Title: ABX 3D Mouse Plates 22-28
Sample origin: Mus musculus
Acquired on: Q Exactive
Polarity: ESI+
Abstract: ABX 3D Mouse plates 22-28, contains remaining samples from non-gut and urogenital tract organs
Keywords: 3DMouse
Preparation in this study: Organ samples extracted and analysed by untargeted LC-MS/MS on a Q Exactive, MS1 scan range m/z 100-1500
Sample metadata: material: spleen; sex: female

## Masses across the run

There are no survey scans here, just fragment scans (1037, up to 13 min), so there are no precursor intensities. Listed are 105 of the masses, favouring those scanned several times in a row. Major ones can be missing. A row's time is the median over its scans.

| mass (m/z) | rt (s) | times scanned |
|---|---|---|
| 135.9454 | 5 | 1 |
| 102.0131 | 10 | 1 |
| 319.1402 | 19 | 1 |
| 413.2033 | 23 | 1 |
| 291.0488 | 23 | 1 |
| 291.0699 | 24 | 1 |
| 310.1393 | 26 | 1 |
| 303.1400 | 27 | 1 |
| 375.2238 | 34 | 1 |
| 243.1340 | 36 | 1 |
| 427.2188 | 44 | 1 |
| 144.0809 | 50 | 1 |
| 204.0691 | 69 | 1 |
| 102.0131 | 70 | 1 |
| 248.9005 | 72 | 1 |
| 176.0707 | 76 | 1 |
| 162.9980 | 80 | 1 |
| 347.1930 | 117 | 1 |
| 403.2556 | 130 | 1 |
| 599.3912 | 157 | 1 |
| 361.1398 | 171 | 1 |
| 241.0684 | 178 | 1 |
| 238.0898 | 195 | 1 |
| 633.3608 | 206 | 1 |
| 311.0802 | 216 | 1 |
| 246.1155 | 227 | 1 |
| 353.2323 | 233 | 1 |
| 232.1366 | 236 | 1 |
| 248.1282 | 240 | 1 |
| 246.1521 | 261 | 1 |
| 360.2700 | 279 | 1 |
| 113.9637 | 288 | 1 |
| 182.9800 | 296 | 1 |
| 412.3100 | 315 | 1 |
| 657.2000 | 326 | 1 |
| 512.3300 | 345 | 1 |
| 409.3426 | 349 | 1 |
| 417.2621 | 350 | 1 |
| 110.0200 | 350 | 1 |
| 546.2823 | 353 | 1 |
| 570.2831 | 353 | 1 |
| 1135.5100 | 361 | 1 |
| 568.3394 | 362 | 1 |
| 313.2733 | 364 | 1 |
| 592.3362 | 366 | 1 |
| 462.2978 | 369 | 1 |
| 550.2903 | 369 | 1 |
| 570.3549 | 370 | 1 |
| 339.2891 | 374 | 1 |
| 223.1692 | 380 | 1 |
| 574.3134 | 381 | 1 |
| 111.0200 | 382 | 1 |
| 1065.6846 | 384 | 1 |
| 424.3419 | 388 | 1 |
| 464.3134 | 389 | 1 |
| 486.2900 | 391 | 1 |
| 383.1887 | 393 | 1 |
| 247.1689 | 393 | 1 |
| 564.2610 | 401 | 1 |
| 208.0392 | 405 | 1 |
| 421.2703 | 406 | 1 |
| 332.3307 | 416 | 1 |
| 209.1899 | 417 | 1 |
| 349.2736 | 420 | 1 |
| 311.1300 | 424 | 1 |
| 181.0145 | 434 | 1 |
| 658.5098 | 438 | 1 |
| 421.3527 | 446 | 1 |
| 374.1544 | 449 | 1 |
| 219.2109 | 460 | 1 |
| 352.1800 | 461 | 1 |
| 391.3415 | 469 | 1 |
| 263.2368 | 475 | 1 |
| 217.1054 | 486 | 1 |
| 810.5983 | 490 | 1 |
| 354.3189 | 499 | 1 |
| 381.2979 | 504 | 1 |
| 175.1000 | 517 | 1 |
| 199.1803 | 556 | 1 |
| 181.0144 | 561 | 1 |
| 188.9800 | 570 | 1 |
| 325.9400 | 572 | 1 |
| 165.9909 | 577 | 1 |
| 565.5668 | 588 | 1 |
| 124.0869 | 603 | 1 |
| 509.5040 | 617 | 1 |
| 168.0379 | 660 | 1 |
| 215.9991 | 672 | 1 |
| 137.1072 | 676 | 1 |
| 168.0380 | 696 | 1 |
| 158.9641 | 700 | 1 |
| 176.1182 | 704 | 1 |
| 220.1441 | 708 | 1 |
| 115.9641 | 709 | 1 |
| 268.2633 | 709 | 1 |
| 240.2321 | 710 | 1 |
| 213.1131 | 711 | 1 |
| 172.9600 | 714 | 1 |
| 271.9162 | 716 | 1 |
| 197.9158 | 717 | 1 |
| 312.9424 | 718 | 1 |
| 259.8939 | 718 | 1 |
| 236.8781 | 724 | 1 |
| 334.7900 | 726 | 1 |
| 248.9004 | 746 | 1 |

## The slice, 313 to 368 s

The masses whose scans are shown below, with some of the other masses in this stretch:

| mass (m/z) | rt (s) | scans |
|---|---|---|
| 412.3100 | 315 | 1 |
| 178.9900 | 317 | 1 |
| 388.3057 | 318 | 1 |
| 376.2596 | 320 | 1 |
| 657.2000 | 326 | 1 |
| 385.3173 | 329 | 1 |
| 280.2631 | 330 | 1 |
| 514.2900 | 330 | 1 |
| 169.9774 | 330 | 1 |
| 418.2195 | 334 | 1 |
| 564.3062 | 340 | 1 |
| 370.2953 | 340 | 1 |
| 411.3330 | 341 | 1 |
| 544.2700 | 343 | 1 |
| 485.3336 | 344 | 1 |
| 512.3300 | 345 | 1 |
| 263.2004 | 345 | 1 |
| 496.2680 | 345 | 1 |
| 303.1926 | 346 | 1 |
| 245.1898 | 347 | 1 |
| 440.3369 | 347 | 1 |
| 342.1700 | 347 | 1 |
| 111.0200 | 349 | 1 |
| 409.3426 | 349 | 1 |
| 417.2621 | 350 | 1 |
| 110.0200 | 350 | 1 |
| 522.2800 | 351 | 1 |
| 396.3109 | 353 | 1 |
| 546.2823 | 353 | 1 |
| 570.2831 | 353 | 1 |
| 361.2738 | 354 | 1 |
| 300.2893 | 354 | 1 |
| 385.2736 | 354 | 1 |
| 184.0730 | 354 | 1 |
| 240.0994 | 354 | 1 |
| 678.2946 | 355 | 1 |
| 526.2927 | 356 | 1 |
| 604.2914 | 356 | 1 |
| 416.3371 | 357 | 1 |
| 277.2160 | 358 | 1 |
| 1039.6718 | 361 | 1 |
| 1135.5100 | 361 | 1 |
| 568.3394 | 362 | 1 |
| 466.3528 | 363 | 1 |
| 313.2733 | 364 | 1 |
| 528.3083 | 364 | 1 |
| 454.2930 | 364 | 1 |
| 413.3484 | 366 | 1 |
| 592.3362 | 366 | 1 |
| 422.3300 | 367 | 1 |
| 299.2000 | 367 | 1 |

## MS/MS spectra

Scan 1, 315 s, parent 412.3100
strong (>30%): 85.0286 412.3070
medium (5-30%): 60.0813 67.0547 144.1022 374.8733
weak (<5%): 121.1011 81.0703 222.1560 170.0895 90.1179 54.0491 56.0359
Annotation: Small ions: 144.1022 C7H14NO2+, 85.0286 C4H5O2+, 67.0547 C5H7+, 60.0813 C3H10N+. Commonly read as 85.0286 (the acylcarnitine marker), though other structures fit.

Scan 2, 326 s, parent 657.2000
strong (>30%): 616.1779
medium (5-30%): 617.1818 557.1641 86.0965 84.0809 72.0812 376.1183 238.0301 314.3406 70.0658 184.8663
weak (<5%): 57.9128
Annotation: Small ions: 86.0965 C5H12N+, 84.0809 C5H10N+, 72.0812 C4H10N+.

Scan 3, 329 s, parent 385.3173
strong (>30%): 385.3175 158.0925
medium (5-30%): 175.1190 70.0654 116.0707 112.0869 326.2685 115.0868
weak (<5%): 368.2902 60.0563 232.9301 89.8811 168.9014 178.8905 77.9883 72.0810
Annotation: Neutral formula C20H40N4O3 ([M+H]+); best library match C14:0 N-Acyl Arginine, SMILES C(=O)(O)C(CCCN=C(N)N)NC(=O)CCCCCCCCCCCCC. Branching and double-bond position are not determined by this spectrum.
Peak assignments: 70.0654 C4H8N+; 72.0810 C4H10N+; 112.0869 C5H10N3+; 115.0868 C5H11N2O+; 116.0707 C5H10NO2+; 158.0925 C6H12N3O2+; 175.1190 C6H15N4O2+; 326.2685 C19H36NO3+ (CH5N3 lost); 368.2902 C20H38N3O3+ (NH3 lost); 385.3175 precursor

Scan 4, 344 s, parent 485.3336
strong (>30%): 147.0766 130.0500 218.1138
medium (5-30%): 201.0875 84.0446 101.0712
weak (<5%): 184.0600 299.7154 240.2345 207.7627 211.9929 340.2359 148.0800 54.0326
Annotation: C24H45N4O6+; most likely C24H44N4O6 as [M+H]+. No structure assigned. Likely class: Carboxylic acids and derivatives.
Structure candidates for C24H44N4O6 [M+H]+, most likely first: CCCCCCCCCCCCCC(=O)NCC(=O)NC(C)C(=O)NC(CCC(N)=O)C(=O)O (49%); not listed (51%)
Peak assignments: 84.0446 C4H6NO+; 101.0712 C4H9N2O+; 130.0500 C5H8NO3+; 147.0766 C5H11N2O3+; 184.0600 C8H10NO4+; 201.0875 C8H13N2O4+; 218.1138 C8H16N3O4+

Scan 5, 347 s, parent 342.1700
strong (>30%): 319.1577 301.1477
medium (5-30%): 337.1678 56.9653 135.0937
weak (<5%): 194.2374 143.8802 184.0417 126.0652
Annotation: Ion formula probably C20H24NO4+. Much of the strong signal is not assigned to this ion.

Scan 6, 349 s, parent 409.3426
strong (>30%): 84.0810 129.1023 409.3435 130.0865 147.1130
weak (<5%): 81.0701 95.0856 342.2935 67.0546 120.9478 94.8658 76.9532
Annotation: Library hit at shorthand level: FA 18:2 amide of lysine | C24H44N2O3 | [M+H]+. Double-bond position and branching are not determined. (N-acyl amide).
Peak assignments: 67.0546 C5H7+; 81.0701 C6H9+; 84.0810 C5H10N+; 95.0856 C7H11+; 129.1023 C6H13N2O+; 130.0865 C6H12NO2+; 147.1130 C6H15N2O2+; 409.3435 precursor

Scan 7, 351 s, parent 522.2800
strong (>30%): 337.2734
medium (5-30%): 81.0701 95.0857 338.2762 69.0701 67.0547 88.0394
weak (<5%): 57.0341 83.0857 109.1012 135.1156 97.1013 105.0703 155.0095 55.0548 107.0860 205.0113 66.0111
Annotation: The ion is C24H45NO9P+. Likely class: Glycerophospholipids.
Peak assignments: 57.0341 C3H5O+; 67.0547 C5H7+; 69.0701 C5H9+; 81.0701 C6H9+; 83.0857 C6H11+; 88.0394 C3H6NO2+; 95.0857 C7H11+; 97.1013 C7H13+; 109.1012 C8H13+; 337.2734 C21H37O3+

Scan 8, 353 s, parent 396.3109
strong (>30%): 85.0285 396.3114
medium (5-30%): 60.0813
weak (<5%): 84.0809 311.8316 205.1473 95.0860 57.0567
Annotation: The ion is C23H42NO4+. Likely class: Fatty Acyls.
Peak assignments: 60.0813 C3H10N+; 85.0285 C4H5O2+; 396.3114 precursor

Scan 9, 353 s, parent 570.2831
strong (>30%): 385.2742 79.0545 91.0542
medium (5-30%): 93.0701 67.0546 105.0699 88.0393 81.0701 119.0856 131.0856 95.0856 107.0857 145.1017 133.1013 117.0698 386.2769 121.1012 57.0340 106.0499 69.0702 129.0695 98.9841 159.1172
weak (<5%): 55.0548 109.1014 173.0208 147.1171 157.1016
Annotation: C28H44NO9P, [M+H]+: LPS 22:6 or an isomer (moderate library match).
Peak assignments: 91.0542 C7H7+; 93.0701 C7H9+; 95.0856 C7H11+; 98.9841 H4O4P+; 105.0699 C8H9+; 106.0499 C3H8NO3+; 107.0857 C8H11+; 109.1014 C8H13+; 117.0698 C9H9+; 119.0856 C9H11+; 121.1012 C9H13+; 129.0695 C10H9+; 131.0856 C10H11+; 133.1013 C10H13+; 145.1017 C11H13+; 147.1171 C11H15+; 157.1016 C12H13+; 159.1172 C12H15+; 173.0208 C3H10O6P+; 385.2742 C25H37O3+

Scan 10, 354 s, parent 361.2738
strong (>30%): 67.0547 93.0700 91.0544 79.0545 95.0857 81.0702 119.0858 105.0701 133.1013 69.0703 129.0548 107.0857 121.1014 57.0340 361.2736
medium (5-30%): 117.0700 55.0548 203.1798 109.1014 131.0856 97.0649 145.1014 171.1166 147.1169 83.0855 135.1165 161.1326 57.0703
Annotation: The ion is C23H37O3+.
Peak assignments: 55.0548 C4H7+; 57.0340 C3H5O+; 57.0703 C4H9+; 67.0547 C5H7+; 69.0703 C5H9+; 79.0545 C6H7+; 81.0702 C6H9+; 83.0855 C6H11+; 91.0544 C7H7+; 93.0700 C7H9+; 95.0857 C7H11+; 97.0649 C6H9O+; 105.0701 C8H9+; 107.0857 C8H11+; 109.1014 C8H13+; 117.0700 C9H9+; 119.0858 C9H11+; 121.1014 C9H13+; 129.0548 C6H9O3+; 131.0856 C10H11+; 133.1013 C10H13+; 135.1165 C10H15+; 145.1014 C11H13+; 147.1169 C11H15+; 161.1326 C12H17+; 171.1166 C13H15+; 203.1798 C15H23+; 361.2736 precursor

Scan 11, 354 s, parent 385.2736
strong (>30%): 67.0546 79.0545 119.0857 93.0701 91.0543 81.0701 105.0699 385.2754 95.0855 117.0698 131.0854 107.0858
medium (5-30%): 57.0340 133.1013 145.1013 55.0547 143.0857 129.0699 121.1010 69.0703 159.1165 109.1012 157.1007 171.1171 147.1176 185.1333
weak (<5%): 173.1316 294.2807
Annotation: The ion is C25H37O3+.
Peak assignments: 55.0547 C4H7+; 57.0340 C3H5O+; 67.0546 C5H7+; 69.0703 C5H9+; 79.0545 C6H7+; 81.0701 C6H9+; 91.0543 C7H7+; 93.0701 C7H9+; 95.0855 C7H11+; 105.0699 C8H9+; 107.0858 C8H11+; 109.1012 C8H13+; 117.0698 C9H9+; 119.0857 C9H11+; 121.1010 C9H13+; 129.0699 C10H9+; 131.0854 C10H11+; 133.1013 C10H13+; 143.0857 C11H11+; 145.1013 C11H13+; 147.1176 C11H15+; 157.1007 C12H13+; 159.1165 C12H15+; 171.1171 C13H15+; 173.1316 C13H17+; 185.1333 C14H17+; 385.2754 precursor

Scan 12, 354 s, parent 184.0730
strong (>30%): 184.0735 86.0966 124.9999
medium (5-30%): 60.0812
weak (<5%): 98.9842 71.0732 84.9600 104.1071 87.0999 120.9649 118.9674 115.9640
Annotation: The ion is C5H15NO4P+. Possibly formed in the source.
Peak assignments: 60.0812 C3H10N+; 86.0966 C5H12N+ (H3PO4 lost); 98.9842 H4O4P+ (C5H11N lost); 124.9999 C2H6O4P+ (C3H9N lost); 184.0735 precursor

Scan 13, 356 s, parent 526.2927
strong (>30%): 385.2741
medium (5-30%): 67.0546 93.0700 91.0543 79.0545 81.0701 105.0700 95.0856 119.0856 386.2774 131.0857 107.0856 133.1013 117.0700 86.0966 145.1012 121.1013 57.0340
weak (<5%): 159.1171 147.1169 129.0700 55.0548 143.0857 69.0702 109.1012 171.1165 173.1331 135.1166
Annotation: [M+H]+ of LPE 22:6, C27H44NO7P (rule-based lipid annotation). Double-bond position and branching are not determined.
Peak assignments: 55.0548 C4H7+; 57.0340 C3H5O+; 67.0546 C5H7+; 69.0702 C5H9+; 79.0545 C6H7+; 81.0701 C6H9+; 91.0543 C7H7+; 93.0700 C7H9+; 95.0856 C7H11+; 105.0700 C8H9+; 107.0856 C8H11+; 117.0700 C9H9+; 119.0856 C9H11+; 121.1013 C9H13+; 129.0700 C10H9+; 131.0857 C10H11+; 133.1013 C10H13+; 143.0857 C11H11+; 145.1012 C11H13+; 147.1169 C11H15+; 159.1171 C12H15+; 385.2741 C25H37O3+

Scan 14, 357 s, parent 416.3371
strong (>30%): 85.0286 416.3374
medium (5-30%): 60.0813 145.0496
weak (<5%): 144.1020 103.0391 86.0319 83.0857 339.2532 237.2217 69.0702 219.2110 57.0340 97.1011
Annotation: [M+H]+ of CAR 16:0;O, C23H45NO5 (rule-based lipid annotation).
Peak assignments: 60.0813 C3H10N+; 85.0286 C4H5O2+; 145.0496 C6H9O4+; 416.3374 precursor

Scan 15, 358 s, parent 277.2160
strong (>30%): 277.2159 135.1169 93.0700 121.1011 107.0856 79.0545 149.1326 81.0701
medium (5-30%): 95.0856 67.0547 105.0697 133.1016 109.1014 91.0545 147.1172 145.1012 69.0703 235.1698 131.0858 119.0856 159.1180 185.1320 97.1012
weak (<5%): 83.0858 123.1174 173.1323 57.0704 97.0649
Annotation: The ion is C18H29O2+.
Peak assignments: 57.0704 C4H9+; 67.0547 C5H7+; 69.0703 C5H9+; 79.0545 C6H7+; 81.0701 C6H9+; 83.0858 C6H11+; 91.0545 C7H7+; 93.0700 C7H9+; 95.0856 C7H11+; 97.0649 C6H9O+; 97.1012 C7H13+; 105.0697 C8H9+; 107.0856 C8H11+; 109.1014 C8H13+; 119.0856 C9H11+; 121.1011 C9H13+; 123.1174 C9H15+; 131.0858 C10H11+; 133.1016 C10H13+; 135.1169 C10H15+; 145.1012 C11H13+; 147.1172 C11H15+; 149.1326 C11H17+; 173.1323 C13H17+; 235.1698 C15H23O2+ (C3H6 lost); 277.2159 precursor

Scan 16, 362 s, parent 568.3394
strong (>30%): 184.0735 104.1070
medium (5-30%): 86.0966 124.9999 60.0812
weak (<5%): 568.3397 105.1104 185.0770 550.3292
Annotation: lysophosphatidylcholine; LPC 22:6; C30H50NO7P; [M+H]+.
Peak assignments: 60.0812 C3H10N+; 86.0966 C5H12N+; 104.1070 C5H14NO+; 124.9999 C2H6O4P+; 184.0735 C5H15NO4P+; 568.3397 precursor

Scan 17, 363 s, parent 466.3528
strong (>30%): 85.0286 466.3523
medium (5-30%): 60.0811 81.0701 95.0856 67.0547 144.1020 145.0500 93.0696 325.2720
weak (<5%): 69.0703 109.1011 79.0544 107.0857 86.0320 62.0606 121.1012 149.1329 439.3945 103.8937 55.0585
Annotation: acylcarnitine; CAR 20:3;O; C27H47NO5; [M+H]+. The places of the oxygens and of any double bond are not determined.
Peak assignments: 60.0811 C3H10N+; 67.0547 C5H7+; 81.0701 C6H9+; 85.0286 C4H5O2+; 93.0696 C7H9+; 95.0856 C7H11+; 144.1020 C7H14NO2+; 145.0500 C6H9O4+; 466.3523 precursor

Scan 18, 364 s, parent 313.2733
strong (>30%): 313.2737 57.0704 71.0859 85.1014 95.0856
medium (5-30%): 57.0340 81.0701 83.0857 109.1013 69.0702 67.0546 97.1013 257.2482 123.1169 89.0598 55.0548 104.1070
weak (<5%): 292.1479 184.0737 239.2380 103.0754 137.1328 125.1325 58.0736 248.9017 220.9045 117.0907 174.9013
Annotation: The ion is C19H37O3+. Likely class: Glycerolipids. Possibly formed in the source.
Peak assignments: 55.0548 C4H7+; 57.0340 C3H5O+; 57.0704 C4H9+; 67.0546 C5H7+; 69.0702 C5H9+; 71.0859 C5H11+; 81.0701 C6H9+; 83.0857 C6H11+; 85.1014 C6H13+; 95.0856 C7H11+; 97.1013 C7H13+; 103.0754 C5H11O2+; 109.1013 C8H13+; 123.1169 C9H15+; 239.2380 C16H31O+ (C3H6O2 lost); 257.2482 C16H33O2+ (C3H4O lost); 313.2737 precursor

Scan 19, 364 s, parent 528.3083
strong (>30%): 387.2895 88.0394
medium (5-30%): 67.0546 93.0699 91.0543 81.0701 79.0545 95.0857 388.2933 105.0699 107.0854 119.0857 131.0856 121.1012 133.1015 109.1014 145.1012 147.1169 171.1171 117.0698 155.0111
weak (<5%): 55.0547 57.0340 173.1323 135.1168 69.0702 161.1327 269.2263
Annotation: [M+H]+ of LPE 22:5, C27H46NO7P (rule-based lipid annotation).
Peak assignments: 55.0547 C4H7+; 57.0340 C3H5O+; 67.0546 C5H7+; 79.0545 C6H7+; 81.0701 C6H9+; 88.0394 C3H6NO2+; 91.0543 C7H7+; 93.0699 C7H9+; 95.0857 C7H11+; 105.0699 C8H9+; 107.0854 C8H11+; 109.1014 C8H13+; 117.0698 C9H9+; 119.0857 C9H11+; 121.1012 C9H13+; 131.0856 C10H11+; 133.1015 C10H13+; 145.1012 C11H13+; 147.1169 C11H15+; 155.0111 C3H8O5P+; 171.1171 C13H15+; 387.2895 C25H39O3+

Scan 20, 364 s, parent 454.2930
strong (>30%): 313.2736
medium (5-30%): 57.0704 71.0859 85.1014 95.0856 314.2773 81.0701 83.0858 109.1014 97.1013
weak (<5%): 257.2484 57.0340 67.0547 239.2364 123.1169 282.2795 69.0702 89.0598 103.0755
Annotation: Level 3: LPE 16:0 | C21H44NO7P | [M+H]+.
Peak assignments: 57.0704 C4H9+; 71.0859 C5H11+; 81.0701 C6H9+; 83.0858 C6H11+; 85.1014 C6H13+; 95.0856 C7H11+; 97.1013 C7H13+; 109.1014 C8H13+; 313.2736 C19H37O3+

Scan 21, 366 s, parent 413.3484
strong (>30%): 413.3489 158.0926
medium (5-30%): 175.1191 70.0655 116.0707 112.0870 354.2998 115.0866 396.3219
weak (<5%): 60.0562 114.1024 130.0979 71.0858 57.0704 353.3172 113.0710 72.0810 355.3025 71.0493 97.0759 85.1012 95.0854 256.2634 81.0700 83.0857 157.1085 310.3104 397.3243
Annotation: Neutral formula C22H44N4O3 ([M+H]+); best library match C16:0 N-Acyl Arginine, SMILES C(CCC)CCCCCCCCCCCC(=O)NC(CCCN=C(N)N)C(=O)O. Chain isomers are possible.
Peak assignments: 57.0704 C4H9+; 70.0655 C4H8N+; 71.0493 C4H7O+; 71.0858 C5H11+; 72.0810 C4H10N+; 81.0700 C6H9+; 83.0857 C6H11+; 85.1012 C6H13+; 95.0854 C7H11+; 97.0759 C5H9N2+; 112.0870 C5H10N3+; 113.0710 C5H9N2O+; 114.1024 C5H12N3+; 115.0866 C5H11N2O+; 116.0707 C5H10NO2+; 130.0979 C5H12N3O+; 157.1085 C6H13N4O+; 158.0926 C6H12N3O2+; 175.1191 C6H15N4O2+; 256.2634 C16H34NO+; 310.3104 C20H40NO+; 353.3172 C21H41N2O2+ (CH4N2O lost); 354.2998 C21H40NO3+ (CH5N3 lost); 396.3219 C22H42N3O3+ (NH3 lost); 413.3489 precursor

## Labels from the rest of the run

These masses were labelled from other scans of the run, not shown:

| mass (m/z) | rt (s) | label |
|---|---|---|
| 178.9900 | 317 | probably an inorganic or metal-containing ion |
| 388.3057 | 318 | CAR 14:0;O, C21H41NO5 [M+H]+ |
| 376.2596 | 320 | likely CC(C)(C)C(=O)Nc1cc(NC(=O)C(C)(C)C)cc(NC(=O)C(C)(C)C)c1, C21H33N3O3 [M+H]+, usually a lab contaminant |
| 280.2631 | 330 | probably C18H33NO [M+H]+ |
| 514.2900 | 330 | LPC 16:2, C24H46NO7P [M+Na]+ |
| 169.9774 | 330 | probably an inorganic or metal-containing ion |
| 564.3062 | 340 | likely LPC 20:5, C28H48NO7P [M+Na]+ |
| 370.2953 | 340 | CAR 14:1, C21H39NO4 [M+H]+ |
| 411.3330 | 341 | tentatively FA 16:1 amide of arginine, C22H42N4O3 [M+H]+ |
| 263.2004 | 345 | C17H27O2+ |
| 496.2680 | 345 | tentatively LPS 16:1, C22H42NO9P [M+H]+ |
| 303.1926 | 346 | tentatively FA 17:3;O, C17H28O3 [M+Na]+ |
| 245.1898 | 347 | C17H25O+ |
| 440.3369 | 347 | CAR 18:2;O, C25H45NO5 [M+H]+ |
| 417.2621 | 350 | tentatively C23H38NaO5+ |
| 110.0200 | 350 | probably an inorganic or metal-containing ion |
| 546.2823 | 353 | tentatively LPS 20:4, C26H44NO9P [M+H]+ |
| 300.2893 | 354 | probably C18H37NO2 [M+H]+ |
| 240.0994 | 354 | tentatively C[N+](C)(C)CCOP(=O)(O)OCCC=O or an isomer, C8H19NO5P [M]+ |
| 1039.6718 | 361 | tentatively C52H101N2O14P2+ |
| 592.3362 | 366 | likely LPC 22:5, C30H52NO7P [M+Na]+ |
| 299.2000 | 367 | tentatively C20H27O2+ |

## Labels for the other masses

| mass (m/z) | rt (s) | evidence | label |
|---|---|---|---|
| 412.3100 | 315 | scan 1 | no label |
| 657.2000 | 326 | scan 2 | no label |
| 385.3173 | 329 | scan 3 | putatively C14:0 N-Acyl Arginine or an isomer, C20H40N4O3 [M+H]+ |
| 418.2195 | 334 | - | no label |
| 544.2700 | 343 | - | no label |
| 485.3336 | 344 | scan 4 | probably C24H44N4O6 [M+H]+ |
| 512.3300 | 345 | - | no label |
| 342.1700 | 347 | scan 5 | tentatively C20H24NO4+ (the spectrum may be mixed) |
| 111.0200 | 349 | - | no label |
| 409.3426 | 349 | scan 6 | putatively FA 18:2 amide of lysine, C24H44N2O3 [M+H]+ |
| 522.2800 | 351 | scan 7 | C24H45NO9P+ |
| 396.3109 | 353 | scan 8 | C23H42NO4+ |
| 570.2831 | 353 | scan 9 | tentatively LPS 22:6 or an isomer, C28H44NO9P [M+H]+ |
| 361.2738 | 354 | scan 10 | C23H37O3+ |
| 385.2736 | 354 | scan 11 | C25H37O3+ |
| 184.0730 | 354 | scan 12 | C5H15NO4P+ |
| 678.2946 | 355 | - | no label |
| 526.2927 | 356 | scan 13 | LPE 22:6, C27H44NO7P [M+H]+ |
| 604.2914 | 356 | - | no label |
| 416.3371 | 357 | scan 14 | CAR 16:0;O, C23H45NO5 [M+H]+ |
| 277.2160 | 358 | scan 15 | C18H29O2+ |
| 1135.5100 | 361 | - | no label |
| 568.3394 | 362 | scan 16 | LPC 22:6, C30H50NO7P [M+H]+ |
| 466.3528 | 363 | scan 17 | CAR 20:3;O, C27H47NO5 [M+H]+ |
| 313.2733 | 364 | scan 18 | C19H37O3+ |
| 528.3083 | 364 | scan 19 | LPE 22:5, C27H46NO7P [M+H]+ |
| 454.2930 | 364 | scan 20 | LPE 16:0, C21H44NO7P [M+H]+ |
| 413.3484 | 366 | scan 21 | putatively C16:0 N-Acyl Arginine or an isomer, C22H44N4O3 [M+H]+ |
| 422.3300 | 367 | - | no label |